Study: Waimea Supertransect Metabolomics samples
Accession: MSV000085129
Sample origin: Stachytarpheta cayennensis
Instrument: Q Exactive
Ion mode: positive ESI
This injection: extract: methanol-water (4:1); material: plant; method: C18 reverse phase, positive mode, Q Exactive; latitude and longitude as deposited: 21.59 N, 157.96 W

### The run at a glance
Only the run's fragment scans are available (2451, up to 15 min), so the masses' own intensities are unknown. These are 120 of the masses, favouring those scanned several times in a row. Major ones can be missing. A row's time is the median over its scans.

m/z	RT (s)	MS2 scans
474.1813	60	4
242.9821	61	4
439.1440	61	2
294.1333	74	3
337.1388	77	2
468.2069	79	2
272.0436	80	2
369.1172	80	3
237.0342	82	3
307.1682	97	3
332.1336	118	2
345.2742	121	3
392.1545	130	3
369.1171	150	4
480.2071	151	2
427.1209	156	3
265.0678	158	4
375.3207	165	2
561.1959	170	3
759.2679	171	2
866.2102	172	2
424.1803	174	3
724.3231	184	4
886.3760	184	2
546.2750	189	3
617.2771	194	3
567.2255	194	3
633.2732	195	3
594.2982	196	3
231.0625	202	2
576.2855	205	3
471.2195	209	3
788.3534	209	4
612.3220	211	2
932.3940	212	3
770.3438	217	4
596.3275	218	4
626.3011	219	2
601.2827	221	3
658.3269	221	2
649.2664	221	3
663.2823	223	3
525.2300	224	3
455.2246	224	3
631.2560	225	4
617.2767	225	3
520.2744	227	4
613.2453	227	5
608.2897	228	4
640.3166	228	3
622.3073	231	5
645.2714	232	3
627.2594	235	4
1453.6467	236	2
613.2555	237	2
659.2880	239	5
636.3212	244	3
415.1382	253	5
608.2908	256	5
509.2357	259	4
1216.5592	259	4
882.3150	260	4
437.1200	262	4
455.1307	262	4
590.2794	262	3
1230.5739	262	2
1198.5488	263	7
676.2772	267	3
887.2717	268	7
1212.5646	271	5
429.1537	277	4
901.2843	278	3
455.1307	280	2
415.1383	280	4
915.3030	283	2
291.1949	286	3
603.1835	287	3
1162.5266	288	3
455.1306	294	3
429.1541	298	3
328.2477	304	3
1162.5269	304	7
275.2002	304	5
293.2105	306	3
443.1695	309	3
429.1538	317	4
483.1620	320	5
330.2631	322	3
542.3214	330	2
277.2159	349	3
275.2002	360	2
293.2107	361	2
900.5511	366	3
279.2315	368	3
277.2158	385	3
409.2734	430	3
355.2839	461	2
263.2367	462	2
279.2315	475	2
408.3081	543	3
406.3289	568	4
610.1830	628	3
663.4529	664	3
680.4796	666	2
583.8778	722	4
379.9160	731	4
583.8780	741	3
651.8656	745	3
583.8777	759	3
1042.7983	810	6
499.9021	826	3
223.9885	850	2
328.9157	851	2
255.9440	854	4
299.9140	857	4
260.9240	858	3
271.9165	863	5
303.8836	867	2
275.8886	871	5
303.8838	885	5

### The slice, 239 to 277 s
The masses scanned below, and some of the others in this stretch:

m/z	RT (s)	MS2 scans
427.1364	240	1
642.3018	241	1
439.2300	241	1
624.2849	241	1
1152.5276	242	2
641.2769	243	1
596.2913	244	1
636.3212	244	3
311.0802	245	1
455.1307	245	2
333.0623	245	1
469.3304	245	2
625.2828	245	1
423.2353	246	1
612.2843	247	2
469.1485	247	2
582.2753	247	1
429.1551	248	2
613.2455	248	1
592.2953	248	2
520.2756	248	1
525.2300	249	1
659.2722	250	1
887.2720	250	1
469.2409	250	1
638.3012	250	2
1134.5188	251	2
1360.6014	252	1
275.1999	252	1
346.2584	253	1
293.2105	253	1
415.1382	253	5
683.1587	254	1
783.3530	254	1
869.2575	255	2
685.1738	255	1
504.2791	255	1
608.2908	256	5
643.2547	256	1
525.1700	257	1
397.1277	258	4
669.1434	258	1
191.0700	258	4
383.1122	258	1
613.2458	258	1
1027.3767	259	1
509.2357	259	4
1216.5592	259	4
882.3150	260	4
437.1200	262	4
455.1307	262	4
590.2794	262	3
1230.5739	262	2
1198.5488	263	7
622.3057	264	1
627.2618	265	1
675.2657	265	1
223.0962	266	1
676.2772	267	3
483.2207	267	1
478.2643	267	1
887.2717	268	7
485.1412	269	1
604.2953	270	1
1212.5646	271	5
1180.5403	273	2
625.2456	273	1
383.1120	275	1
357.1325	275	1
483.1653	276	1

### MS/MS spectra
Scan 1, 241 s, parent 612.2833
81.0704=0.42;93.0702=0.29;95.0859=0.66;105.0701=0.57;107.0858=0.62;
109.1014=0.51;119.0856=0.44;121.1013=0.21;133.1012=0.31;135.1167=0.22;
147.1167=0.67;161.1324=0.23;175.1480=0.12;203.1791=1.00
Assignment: Low-mass fragments fit 161.1324 C12H17+, 147.1167 C11H15+, 135.1167 C10H15+, 133.1012 C10H13+, 121.1013 C9H13+, 119.0856 C9H11+, 109.1014 C8H13+, 107.0858 C8H11+, 105.0701 C8H9+, 95.0859 C7H11+, 93.0702 C7H9+, 81.0704 C6H9+. Ranked ion formulas (unconfirmed): C30H46NO10S+ 0.21.

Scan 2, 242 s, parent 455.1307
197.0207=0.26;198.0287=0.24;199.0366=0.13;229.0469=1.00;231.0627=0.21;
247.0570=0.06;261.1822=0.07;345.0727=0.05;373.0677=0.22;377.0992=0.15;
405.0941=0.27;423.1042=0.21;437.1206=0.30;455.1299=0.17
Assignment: Ion formula probably C22H24NaO9+. Estimated probability 0.66.
Peaks: 197.0207 = C10H6NaO3+ | 198.0287 = C10H7NaO3+• | 199.0366 = C10H8NaO3+ | 229.0469 = C11H10NaO4+ | 231.0627 = C11H12NaO4+ | 247.0570 = C11H12NaO5+ | 377.0992 = C20H18NaO6+ (loss of C2H6O3) | 423.1042 = C21H20NaO8+ (loss of CH4O) | 437.1206 = C22H22NaO8+ (loss of H2O) | 455.1299 = C22H24NaO9+ precursor

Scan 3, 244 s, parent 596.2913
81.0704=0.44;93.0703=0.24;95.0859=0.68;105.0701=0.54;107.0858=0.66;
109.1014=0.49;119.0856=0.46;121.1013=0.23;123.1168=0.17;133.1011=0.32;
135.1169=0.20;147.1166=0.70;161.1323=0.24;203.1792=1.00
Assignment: Ranked ion formulas (unconfirmed): C26H46NO14+ 0.85. If right, neutral C26H42O14, [M+NH4]+. Assuming C26H46NO14+: fragments: 203.1792 C15H23+, 161.1323 C12H17+, 147.1166 C11H15+, 135.1169 C10H15+, 133.1011 C10H13+, 123.1168 C9H15+, 121.1013 C9H13+, 119.0856 C9H11+, 109.1014 C8H13+, 107.0858 C8H11+, 105.0701 C8H9+, 95.0859 C7H11+, 93.0703 C7H9+, 81.0704 C6H9+.

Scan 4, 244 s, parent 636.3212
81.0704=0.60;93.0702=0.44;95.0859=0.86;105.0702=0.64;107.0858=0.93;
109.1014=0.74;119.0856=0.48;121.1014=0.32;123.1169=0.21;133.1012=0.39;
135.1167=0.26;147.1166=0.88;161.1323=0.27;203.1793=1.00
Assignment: C29H50NO14+; most likely C29H46O14 as [M+NH4]+. No structure assigned. Estimated probability 0.78.
Peaks: 81.0704 = C6H9+ | 93.0702 = C7H9+ | 95.0859 = C7H11+ | 105.0702 = C8H9+ | 107.0858 = C8H11+ | 109.1014 = C8H13+ | 119.0856 = C9H11+ | 121.1014 = C9H13+ | 123.1169 = C9H15+ | 133.1012 = C10H13+ | 135.1167 = C10H15+ | 147.1166 = C11H15+ | 161.1323 = C12H17+ | 203.1793 = C15H23+

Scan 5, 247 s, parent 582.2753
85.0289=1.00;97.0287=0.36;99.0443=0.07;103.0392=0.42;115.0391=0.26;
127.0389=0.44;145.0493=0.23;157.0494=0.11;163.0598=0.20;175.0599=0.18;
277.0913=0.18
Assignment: C25H44NO14+; most likely C25H40O14 as [M+NH4]+. No structure assigned. Estimated probability 0.98.
Peaks: 85.0289 = C4H5O2+ | 97.0287 = C5H5O2+ | 99.0443 = C5H7O2+ | 103.0392 = C4H7O3+ | 115.0391 = C5H7O3+ | 127.0389 = C6H7O3+ | 145.0493 = C6H9O4+ | 157.0494 = C7H9O4+ | 163.0598 = C6H11O5+ | 175.0599 = C7H11O5+ | 277.0913 = C11H17O8+

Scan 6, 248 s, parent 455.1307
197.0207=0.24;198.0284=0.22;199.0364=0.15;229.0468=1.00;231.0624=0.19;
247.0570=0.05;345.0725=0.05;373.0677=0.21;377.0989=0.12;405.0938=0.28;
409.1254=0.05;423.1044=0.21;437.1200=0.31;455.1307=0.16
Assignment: Ion formula probably C22H24NaO9+. Estimated probability 0.66.
Peaks: 197.0207 = C10H6NaO3+ | 198.0284 = C10H7NaO3+• | 199.0364 = C10H8NaO3+ | 229.0468 = C11H10NaO4+ | 231.0624 = C11H12NaO4+ | 247.0570 = C11H12NaO5+ | 377.0989 = C20H18NaO6+ (loss of C2H6O3) | 409.1254 = C21H22NaO7+ (loss of CH2O2) | 423.1044 = C21H20NaO8+ (loss of CH4O) | 437.1200 = C22H22NaO8+ (loss of H2O) | 455.1307 = C22H24NaO9+ precursor

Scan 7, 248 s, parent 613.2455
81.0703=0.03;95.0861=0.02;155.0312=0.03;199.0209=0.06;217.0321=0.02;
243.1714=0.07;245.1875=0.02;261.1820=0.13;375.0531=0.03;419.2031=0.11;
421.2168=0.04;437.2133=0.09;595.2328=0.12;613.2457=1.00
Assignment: C27H42NaO14+; most likely C27H42O14 as [M+Na]+. No structure assigned. Estimated probability 0.76.
Peaks: 81.0703 = C6H9+ | 95.0861 = C7H11+ | 155.0312 = C5H8NaO4+ | 199.0209 = C6H8NaO6+ | 217.0321 = C6H10NaO7+ | 243.1714 = C15H24NaO+ | 245.1875 = C15H26NaO+ | 261.1820 = C15H26NaO2+ | 375.0531 = C12H16NaO12+ | 419.2031 = C21H32NaO7+ (loss of C6H10O7) | 613.2457 = C27H42NaO14+ precursor

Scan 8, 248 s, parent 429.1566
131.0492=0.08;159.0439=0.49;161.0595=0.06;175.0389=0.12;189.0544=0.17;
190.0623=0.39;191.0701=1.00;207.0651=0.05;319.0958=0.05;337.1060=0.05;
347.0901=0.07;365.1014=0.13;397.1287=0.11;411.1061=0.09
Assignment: Probably not a sample metabolite as such: calcium adduct ion, CaC16H34O8Cl+. Estimated probability 0.55.

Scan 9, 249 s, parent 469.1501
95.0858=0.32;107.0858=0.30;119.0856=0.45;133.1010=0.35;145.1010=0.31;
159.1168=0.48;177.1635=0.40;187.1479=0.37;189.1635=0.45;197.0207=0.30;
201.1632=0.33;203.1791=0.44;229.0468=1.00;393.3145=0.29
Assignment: Low-mass fragments fit 159.1168 C12H15+, 145.1010 C11H13+, 133.1010 C10H13+, 119.0856 C9H11+, 107.0858 C8H11+, 95.0858 C7H11+.

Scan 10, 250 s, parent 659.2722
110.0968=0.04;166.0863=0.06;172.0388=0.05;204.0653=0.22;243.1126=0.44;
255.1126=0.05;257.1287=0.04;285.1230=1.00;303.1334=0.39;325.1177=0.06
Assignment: Composition C35H39N4O9+; not identified further. Estimated probability 0.93. Class: Tetrapyrroles and derivatives.
Peaks: 110.0968 = C7H12N+ | 166.0863 = C9H12NO2+ | 172.0388 = C10H6NO2+ | 204.0653 = C11H10NO3+ | 243.1126 = C14H15N2O2+ | 255.1126 = C15H15N2O2+ | 257.1287 = C15H17N2O2+ | 285.1230 = C16H17N2O3+ | 303.1334 = C16H19N2O4+ | 325.1177 = C18H17N2O4+

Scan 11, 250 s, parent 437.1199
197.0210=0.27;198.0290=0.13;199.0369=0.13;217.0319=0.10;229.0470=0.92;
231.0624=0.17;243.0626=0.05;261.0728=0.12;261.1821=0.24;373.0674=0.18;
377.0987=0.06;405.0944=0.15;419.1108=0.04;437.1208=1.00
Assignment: C22H22NaO8+; most likely C22H22O8 as [M+Na]+. No structure assigned. Estimated probability 0.89.
Peaks: 197.0210 = C10H6NaO3+ | 198.0290 = C10H7NaO3+• | 199.0369 = C10H8NaO3+ | 217.0319 = C6H10NaO7+ | 229.0470 = C11H10NaO4+ | 231.0624 = C11H12NaO4+ | 243.0626 = C12H12NaO4+ (loss of C10H10O4) | 261.0728 = C12H14NaO5+ (loss of C10H8O3) | 377.0987 = C20H18NaO6+ (loss of C2H4O2) | 405.0944 = C21H18NaO7+ (loss of CH4O) | 419.1108 = C22H20NaO7+ (loss of H2O) | 437.1208 = C22H22NaO8+ precursor

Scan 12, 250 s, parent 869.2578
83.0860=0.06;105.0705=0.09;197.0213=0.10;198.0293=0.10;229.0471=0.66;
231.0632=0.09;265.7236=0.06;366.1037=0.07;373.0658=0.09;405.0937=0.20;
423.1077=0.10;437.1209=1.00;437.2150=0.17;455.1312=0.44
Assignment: Low-mass fragments fit 105.0705 C8H9+, 83.0860 C6H11+.

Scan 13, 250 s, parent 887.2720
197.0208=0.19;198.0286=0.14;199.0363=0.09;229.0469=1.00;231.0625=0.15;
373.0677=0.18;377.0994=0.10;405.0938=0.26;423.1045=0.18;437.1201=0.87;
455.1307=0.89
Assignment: Ion formula probably C44H48NaO18+. Estimated probability 0.70.
Peaks: 197.0208 = C10H6NaO3+ | 198.0286 = C10H7NaO3+• | 199.0363 = C10H8NaO3+ | 229.0469 = C11H10NaO4+ | 231.0625 = C11H12NaO4+ | 373.0677 = C20H14NaO6+ | 377.0994 = C20H18NaO6+ | 405.0938 = C21H18NaO7+ | 423.1045 = C21H20NaO8+ | 437.1201 = C22H22NaO8+ | 455.1307 = C22H24NaO9+

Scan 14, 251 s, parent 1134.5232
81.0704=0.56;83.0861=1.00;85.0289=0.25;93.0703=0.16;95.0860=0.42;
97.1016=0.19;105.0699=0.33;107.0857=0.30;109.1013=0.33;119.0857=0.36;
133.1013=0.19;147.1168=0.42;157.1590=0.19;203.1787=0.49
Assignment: Low-mass fragments fit 157.1590 C10H21O+, 147.1168 C11H15+, 133.1013 C10H13+, 119.0857 C9H11+, 109.1013 C8H13+, 107.0857 C8H11+, 105.0699 C8H9+, 97.1016 C7H13+, 95.0860 C7H11+, 93.0703 C7H9+, 85.0289 C4H5O2+, 83.0861 C6H11+, 81.0704 C6H9+.

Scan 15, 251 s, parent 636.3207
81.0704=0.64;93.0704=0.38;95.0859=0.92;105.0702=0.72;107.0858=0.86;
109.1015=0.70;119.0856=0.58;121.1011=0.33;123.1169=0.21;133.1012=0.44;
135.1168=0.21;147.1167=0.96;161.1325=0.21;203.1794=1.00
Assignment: C29H50NO14+; most likely C29H46O14 as [M+NH4]+. No structure assigned. Estimated probability 0.78.
Peaks: 81.0704 = C6H9+ | 93.0704 = C7H9+ | 95.0859 = C7H11+ | 105.0702 = C8H9+ | 107.0858 = C8H11+ | 109.1015 = C8H13+ | 119.0856 = C9H11+ | 121.1011 = C9H13+ | 123.1169 = C9H15+ | 133.1012 = C10H13+ | 135.1168 = C10H15+ | 147.1167 = C11H15+ | 161.1325 = C12H17+ | 203.1794 = C15H23+

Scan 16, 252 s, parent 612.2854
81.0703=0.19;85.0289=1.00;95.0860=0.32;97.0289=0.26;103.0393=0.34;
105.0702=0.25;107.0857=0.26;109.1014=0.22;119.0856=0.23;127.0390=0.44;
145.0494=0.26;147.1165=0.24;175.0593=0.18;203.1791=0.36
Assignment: Ion formula probably C26H46NO15+. Estimated probability 0.55.
Peaks: 81.0703 = C6H9+ | 85.0289 = C4H5O2+ | 95.0860 = C7H11+ | 97.0289 = C5H5O2+ | 103.0393 = C4H7O3+ | 105.0702 = C8H9+ | 107.0857 = C8H11+ | 109.1014 = C8H13+ | 119.0856 = C9H11+ | 127.0390 = C6H7O3+ | 145.0494 = C6H9O4+ | 147.1165 = C11H15+ | 175.0593 = C7H11O5+ | 203.1791 = C15H23+

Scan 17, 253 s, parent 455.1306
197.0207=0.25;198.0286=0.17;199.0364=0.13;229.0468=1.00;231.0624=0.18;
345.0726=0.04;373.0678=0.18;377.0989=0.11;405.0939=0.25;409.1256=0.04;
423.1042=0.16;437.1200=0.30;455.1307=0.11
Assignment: Ion formula probably C22H24NaO9+. Estimated probability 0.66.
Peaks: 197.0207 = C10H6NaO3+ | 198.0286 = C10H7NaO3+• | 199.0364 = C10H8NaO3+ | 229.0468 = C11H10NaO4+ | 231.0624 = C11H12NaO4+ | 377.0989 = C20H18NaO6+ (loss of C2H6O3) | 409.1256 = C21H22NaO7+ (loss of CH2O2) | 423.1042 = C21H20NaO8+ (loss of CH4O) | 437.1200 = C22H22NaO8+ (loss of H2O) | 455.1307 = C22H24NaO9+ precursor

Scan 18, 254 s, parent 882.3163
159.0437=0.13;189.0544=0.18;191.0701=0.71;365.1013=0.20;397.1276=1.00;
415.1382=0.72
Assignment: Ion formula probably C44H52NO18+. Another ion of the same compound would help confirm this. Estimated probability 0.73.
Peaks: 159.0437 = C10H7O2+ | 189.0544 = C11H9O3+ | 191.0701 = C11H11O3+ | 365.1013 = C21H17O6+ | 397.1276 = C22H21O7+ | 415.1382 = C22H23O8+

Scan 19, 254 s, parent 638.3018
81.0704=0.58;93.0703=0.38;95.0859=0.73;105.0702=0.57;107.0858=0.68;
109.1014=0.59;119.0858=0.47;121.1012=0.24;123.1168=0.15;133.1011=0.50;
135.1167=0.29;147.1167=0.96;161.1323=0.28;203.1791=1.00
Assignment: C28H48NO15+; most likely C28H44O15 as [M+NH4]+. No structure assigned. Estimated probability 0.74.
Peaks: 81.0704 = C6H9+ | 93.0703 = C7H9+ | 95.0859 = C7H11+ | 105.0702 = C8H9+ | 107.0858 = C8H11+ | 109.1014 = C8H13+ | 119.0858 = C9H11+ | 121.1012 = C9H13+ | 123.1168 = C9H15+ | 133.1011 = C10H13+ | 135.1167 = C10H15+ | 147.1167 = C11H15+ | 161.1323 = C12H17+ | 203.1791 = C15H23+

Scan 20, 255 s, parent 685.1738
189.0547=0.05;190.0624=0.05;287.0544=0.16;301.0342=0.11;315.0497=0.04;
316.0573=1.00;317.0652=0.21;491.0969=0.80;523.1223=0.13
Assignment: Mass differences fit C6H10O5 to 523.1223. Ranked ion formulas (unconfirmed): C31H34NaO16+ 0.31.

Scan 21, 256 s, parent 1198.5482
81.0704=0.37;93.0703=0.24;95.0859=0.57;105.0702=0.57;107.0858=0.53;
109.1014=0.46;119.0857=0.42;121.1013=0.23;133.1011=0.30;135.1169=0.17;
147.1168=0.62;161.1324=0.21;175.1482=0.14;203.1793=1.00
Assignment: Low-mass fragments fit 161.1324 C12H17+, 147.1168 C11H15+, 135.1169 C10H15+, 133.1011 C10H13+, 121.1013 C9H13+, 119.0857 C9H11+, 109.1014 C8H13+, 107.0858 C8H11+, 105.0702 C8H9+, 95.0859 C7H11+, 93.0703 C7H9+, 81.0704 C6H9+.

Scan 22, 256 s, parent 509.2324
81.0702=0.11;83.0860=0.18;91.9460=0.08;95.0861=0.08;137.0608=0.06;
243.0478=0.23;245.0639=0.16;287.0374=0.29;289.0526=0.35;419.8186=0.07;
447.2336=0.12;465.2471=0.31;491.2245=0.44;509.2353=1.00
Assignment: Low-mass fragments fit 95.0861 C7H11+, 83.0860 C6H11+, 81.0702 C6H9+.

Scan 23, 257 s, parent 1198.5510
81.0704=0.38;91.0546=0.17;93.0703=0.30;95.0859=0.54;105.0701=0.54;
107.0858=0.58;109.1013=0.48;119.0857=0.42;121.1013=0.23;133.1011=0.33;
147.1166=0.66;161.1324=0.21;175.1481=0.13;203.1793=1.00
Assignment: Low-mass fragments fit 161.1324 C12H17+, 147.1166 C11H15+, 133.1011 C10H13+, 121.1013 C9H13+, 119.0857 C9H11+, 109.1013 C8H13+, 107.0858 C8H11+, 105.0701 C8H9+, 95.0859 C7H11+, 93.0703 C7H9+, 91.0546 C7H7+, 81.0704 C6H9+.

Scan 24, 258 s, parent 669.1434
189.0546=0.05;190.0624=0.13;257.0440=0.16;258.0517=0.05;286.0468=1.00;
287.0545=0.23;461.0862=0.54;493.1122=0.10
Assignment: Mass differences fit C6H8O6 to 493.1122. Ranked ion formulas (unconfirmed): C32H29O16+ 0.88. If right, neutral C32H28O16, [M+H]+. Assuming C32H29O16+: peaks explained: 493.1122 C26H21O10+, 461.0862 C25H17O9+, 287.0545 C15H11O6+, 257.0440 C14H9O5+, 189.0546 C11H9O3+.

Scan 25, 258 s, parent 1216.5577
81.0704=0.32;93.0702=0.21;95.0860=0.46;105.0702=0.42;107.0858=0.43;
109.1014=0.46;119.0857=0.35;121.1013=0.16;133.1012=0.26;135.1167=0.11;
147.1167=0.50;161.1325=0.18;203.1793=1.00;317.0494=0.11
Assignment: Low-mass fragments fit 161.1325 C12H17+, 147.1167 C11H15+, 135.1167 C10H15+, 133.1012 C10H13+, 121.1013 C9H13+, 119.0857 C9H11+, 109.1014 C8H13+, 107.0858 C8H11+, 105.0702 C8H9+, 95.0860 C7H11+, 93.0702 C7H9+, 81.0704 C6H9+.

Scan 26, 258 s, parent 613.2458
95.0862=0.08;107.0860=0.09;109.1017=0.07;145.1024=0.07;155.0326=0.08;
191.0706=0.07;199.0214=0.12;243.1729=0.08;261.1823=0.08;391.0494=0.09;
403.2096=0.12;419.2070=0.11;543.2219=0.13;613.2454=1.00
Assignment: Ion formula probably C27H42NaO14+. Estimated probability 0.81.
Peaks: 95.0862 = C7H11+ | 107.0860 = C8H11+ | 109.1017 = C8H13+ | 191.0706 = C11H11O3+ | 199.0214 = C6H8NaO6+ | 243.1729 = C15H24NaO+ | 261.1823 = C15H26NaO2+ | 391.0494 = C12H16NaO13+ | 403.2096 = C21H32NaO6+ | 419.2070 = C23H31O7+ | 613.2454 = C27H42NaO14+ precursor

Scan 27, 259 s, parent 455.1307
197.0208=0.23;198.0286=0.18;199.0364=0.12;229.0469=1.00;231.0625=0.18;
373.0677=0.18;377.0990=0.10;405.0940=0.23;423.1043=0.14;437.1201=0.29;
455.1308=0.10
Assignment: Ion formula probably C22H24NaO9+. Estimated probability 0.66.
Peaks: 197.0208 = C10H6NaO3+ | 198.0286 = C10H7NaO3+• | 199.0364 = C10H8NaO3+ | 229.0469 = C11H10NaO4+ | 231.0625 = C11H12NaO4+ | 377.0990 = C20H18NaO6+ (loss of C2H6O3) | 423.1043 = C21H20NaO8+ (loss of CH4O) | 437.1201 = C22H22NaO8+ (loss of H2O) | 455.1308 = C22H24NaO9+ precursor

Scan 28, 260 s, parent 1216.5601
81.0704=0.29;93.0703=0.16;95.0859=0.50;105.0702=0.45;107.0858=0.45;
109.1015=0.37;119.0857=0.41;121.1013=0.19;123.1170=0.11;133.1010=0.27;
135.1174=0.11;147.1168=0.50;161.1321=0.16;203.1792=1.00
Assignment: Low-mass fragments fit 147.1168 C11H15+, 135.1174 C10H15+, 133.1010 C10H13+, 123.1170 C9H15+, 121.1013 C9H13+, 119.0857 C9H11+, 109.1015 C8H13+, 107.0858 C8H11+, 105.0702 C8H9+, 95.0859 C7H11+, 93.0703 C7H9+, 81.0704 C6H9+.

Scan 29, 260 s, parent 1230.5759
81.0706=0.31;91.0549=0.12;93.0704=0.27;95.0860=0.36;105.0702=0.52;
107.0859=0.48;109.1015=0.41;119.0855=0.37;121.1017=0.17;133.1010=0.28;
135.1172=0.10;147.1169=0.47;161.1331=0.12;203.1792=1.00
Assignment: Low-mass fragments fit 161.1331 C12H17+, 147.1169 C11H15+, 135.1172 C10H15+, 133.1010 C10H13+, 121.1017 C9H13+, 119.0855 C9H11+, 109.1015 C8H13+, 107.0859 C8H11+, 105.0702 C8H9+, 95.0860 C7H11+, 93.0704 C7H9+.

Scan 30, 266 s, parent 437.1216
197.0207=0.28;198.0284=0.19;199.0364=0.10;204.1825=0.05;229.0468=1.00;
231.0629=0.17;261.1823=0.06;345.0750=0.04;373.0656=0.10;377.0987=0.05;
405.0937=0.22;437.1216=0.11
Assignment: C22H22NaO8+; most likely C22H22O8 as [M+Na]+. No structure assigned. Estimated probability 0.91.
Peaks: 197.0207 = C10H6NaO3+ | 198.0284 = C10H7NaO3+• | 199.0364 = C10H8NaO3+ | 229.0468 = C11H10NaO4+ | 231.0629 = C11H12NaO4+ | 345.0750 = C21H13O5+ | 377.0987 = C20H18NaO6+ (loss of C2H4O2) | 405.0937 = C21H18NaO7+ (loss of CH4O) | 437.1216 = C22H22NaO8+ precursor

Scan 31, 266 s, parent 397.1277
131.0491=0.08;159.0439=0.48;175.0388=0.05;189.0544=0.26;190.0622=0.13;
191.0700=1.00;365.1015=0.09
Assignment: Composition C22H21O7+; not identified further. Estimated probability 0.99.
Peaks: 131.0491 = C9H7O+ | 159.0439 = C10H7O2+ | 175.0388 = C10H7O3+ | 189.0544 = C11H9O3+ | 190.0622 = C11H10O3+• | 191.0700 = C11H11O3+ | 365.1015 = C21H17O6+ (loss of CH4O)

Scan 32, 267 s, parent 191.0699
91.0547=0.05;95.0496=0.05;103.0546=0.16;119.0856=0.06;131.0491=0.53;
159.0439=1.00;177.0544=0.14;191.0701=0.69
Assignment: Composition C11H11O3+; not identified further. Estimated probability 1.00.
Peaks: 91.0547 = C7H7+ (loss of C4H4O3) | 95.0496 = C6H7O+ (loss of C5H4O2) | 103.0546 = C8H7+ (loss of C3H4O3) | 119.0856 = C9H11+ (loss of C2O3) | 131.0491 = C9H7O+ (loss of C2H4O2) | 159.0439 = C10H7O2+ (loss of CH4O) | 177.0544 = C10H9O3+ (loss of CH2) | 191.0701 = C11H11O3+ precursor

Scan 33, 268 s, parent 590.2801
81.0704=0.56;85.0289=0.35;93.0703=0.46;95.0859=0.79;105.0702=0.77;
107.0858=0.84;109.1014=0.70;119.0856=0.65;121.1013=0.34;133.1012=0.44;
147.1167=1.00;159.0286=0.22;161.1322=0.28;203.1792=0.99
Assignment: C27H44NO13+; most likely C27H40O13 as [M+NH4]+. No structure assigned. Estimated probability 0.97.
Peaks: 81.0704 = C6H9+ | 85.0289 = C4H5O2+ | 93.0703 = C7H9+ | 95.0859 = C7H11+ | 105.0702 = C8H9+ | 107.0858 = C8H11+ | 109.1014 = C8H13+ | 119.0856 = C9H11+ | 121.1013 = C9H13+ | 133.1012 = C10H13+ | 147.1167 = C11H15+ | 159.0286 = C6H7O5+ | 161.1322 = C12H17+ | 203.1792 = C15H23+

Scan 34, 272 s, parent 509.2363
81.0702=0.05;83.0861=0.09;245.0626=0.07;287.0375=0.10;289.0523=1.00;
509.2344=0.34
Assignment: Composition C24H38NaO10+; not identified further. Estimated probability 0.97.
Peaks: 81.0702 = C6H9+ | 83.0861 = C6H11+ | 245.0626 = C8H14NaO7+ | 287.0375 = C9H12NaO9+ | 289.0523 = C9H14NaO9+ | 509.2344 = C24H38NaO10+ precursor

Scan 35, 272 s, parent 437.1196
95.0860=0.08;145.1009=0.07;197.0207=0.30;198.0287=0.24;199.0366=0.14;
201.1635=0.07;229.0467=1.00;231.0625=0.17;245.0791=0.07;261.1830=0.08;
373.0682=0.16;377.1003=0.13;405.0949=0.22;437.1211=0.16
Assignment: C22H22NaO8+; most likely C22H22O8 as [M+Na]+. No structure assigned. Estimated probability 0.90.
Peaks: 95.0860 = C7H11+ | 145.1009 = C11H13+ | 197.0207 = C10H6NaO3+ | 198.0287 = C10H7NaO3+• | 199.0366 = C10H8NaO3+ | 229.0467 = C11H10NaO4+ | 231.0625 = C11H12NaO4+ | 245.0791 = C12H14NaO4+ (loss of C10H8O4) | 377.1003 = C20H18NaO6+ (loss of C2H4O2) | 405.0949 = C21H18NaO7+ (loss of CH4O) | 437.1211 = C22H22NaO8+ precursor

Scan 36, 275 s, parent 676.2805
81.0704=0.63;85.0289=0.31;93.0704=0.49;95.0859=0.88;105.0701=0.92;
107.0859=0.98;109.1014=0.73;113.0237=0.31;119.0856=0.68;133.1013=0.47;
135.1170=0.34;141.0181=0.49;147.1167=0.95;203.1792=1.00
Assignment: C30H46NO16+; most likely C30H42O16 as [M+NH4]+. No structure assigned. Estimated probability 0.83.
Peaks: 81.0704 = C6H9+ | 85.0289 = C4H5O2+ | 93.0704 = C7H9+ | 95.0859 = C7H11+ | 105.0701 = C8H9+ | 107.0859 = C8H11+ | 109.1014 = C8H13+ | 113.0237 = C5H5O3+ | 119.0856 = C9H11+ | 133.1013 = C10H13+ | 135.1170 = C10H15+ | 141.0181 = C6H5O4+ | 147.1167 = C11H15+ | 203.1792 = C15H23+

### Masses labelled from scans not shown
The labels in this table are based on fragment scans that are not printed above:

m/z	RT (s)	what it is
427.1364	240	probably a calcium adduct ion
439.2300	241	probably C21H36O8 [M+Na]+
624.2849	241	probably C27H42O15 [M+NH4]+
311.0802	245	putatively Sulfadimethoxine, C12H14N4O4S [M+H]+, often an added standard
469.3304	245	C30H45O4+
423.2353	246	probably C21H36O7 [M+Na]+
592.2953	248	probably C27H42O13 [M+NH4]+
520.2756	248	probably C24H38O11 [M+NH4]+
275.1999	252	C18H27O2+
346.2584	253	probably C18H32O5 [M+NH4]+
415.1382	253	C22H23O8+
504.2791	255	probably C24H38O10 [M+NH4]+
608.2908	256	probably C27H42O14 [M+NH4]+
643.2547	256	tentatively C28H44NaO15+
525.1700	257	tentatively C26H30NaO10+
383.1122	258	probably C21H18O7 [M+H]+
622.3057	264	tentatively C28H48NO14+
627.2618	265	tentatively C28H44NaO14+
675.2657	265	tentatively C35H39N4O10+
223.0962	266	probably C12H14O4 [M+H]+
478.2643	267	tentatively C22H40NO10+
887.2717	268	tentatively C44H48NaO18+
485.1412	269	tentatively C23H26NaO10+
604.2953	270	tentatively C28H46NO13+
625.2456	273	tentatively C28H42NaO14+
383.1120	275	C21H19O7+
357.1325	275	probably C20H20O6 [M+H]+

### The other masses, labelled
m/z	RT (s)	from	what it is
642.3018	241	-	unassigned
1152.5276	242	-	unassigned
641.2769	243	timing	probably [M+Na]+ of the molecule that gives 636.3212 (C29H46O14)
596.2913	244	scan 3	unassigned
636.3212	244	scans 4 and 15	probably C29H46O14 [M+NH4]+
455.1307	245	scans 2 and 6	tentatively C22H24NaO9+
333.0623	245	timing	probably [M+Na]+ of the molecule that gives 311.0802 (putatively Sulfadimethoxine), often an added standard
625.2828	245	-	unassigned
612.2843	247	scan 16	tentatively C26H46NO15+
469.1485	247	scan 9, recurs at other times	unassigned (perhaps background, or a peak's tail)
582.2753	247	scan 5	probably C25H40O14 [M+NH4]+
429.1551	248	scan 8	probably a calcium adduct ion
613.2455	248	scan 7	probably C27H42O14 [M+Na]+
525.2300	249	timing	probably [M+Na]+ of the molecule that gives 520.2756 (C24H38O11)
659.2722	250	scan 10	C35H39N4O9+
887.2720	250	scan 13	tentatively C44H48NaO18+
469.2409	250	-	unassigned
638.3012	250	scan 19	probably C28H44O15 [M+NH4]+
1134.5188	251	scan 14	unassigned
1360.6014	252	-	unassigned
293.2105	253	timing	probably [M+H-2H2O]+ of the molecule that gives 346.2584 (C18H32O5)
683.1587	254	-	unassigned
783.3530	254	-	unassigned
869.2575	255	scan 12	unassigned
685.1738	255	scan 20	unassigned
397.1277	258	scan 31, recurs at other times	C22H21O7+ (perhaps background, or a peak's tail)
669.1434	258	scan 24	unassigned
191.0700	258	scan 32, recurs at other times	C11H11O3+ (perhaps background, or a peak's tail)
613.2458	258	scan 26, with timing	probably [M+Na]+ of the molecule that gives 608.2908 (C27H42O14)
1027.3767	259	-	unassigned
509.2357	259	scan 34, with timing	probably [M+Na]+ of the molecule that gives 504.2791 (C24H38O10)
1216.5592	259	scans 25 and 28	unassigned
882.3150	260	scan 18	tentatively C44H52NO18+
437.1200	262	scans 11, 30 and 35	probably C22H22O8 [M+Na]+
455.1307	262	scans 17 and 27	tentatively C22H24NaO9+
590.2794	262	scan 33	probably C27H40O13 [M+NH4]+
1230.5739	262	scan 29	unassigned
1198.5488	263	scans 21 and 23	unassigned
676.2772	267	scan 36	probably C30H42O16 [M+NH4]+
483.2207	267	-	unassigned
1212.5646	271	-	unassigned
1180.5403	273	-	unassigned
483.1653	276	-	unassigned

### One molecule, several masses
- At 244 s, 2 masses probably come from one molecule, C29H46O14: 636.3212 [M+NH4]+ and 641.2769 [M+Na]+.
- At 245 s, 2 masses probably come from one molecule, putatively Sulfadimethoxine (C12H14N4O4S), often an added standard: 311.0802 [M+H]+ and 333.0623 [M+Na]+.
- At 248 s, 2 masses probably come from one molecule, C24H38O11: 520.2756 [M+NH4]+ and 525.2300 [M+Na]+.
- At 253 s, 2 masses probably come from one molecule, C18H32O5: 346.2584 [M+NH4]+ and 293.2105 [M+H-2H2O]+.
- At 255 s, 2 masses probably come from one molecule, C24H38O10: 504.2791 [M+NH4]+ and 509.2357 [M+Na]+.
- At 256 s, 2 masses probably come from one molecule, C27H42O14: 608.2908 [M+NH4]+ and 613.2458 [M+Na]+.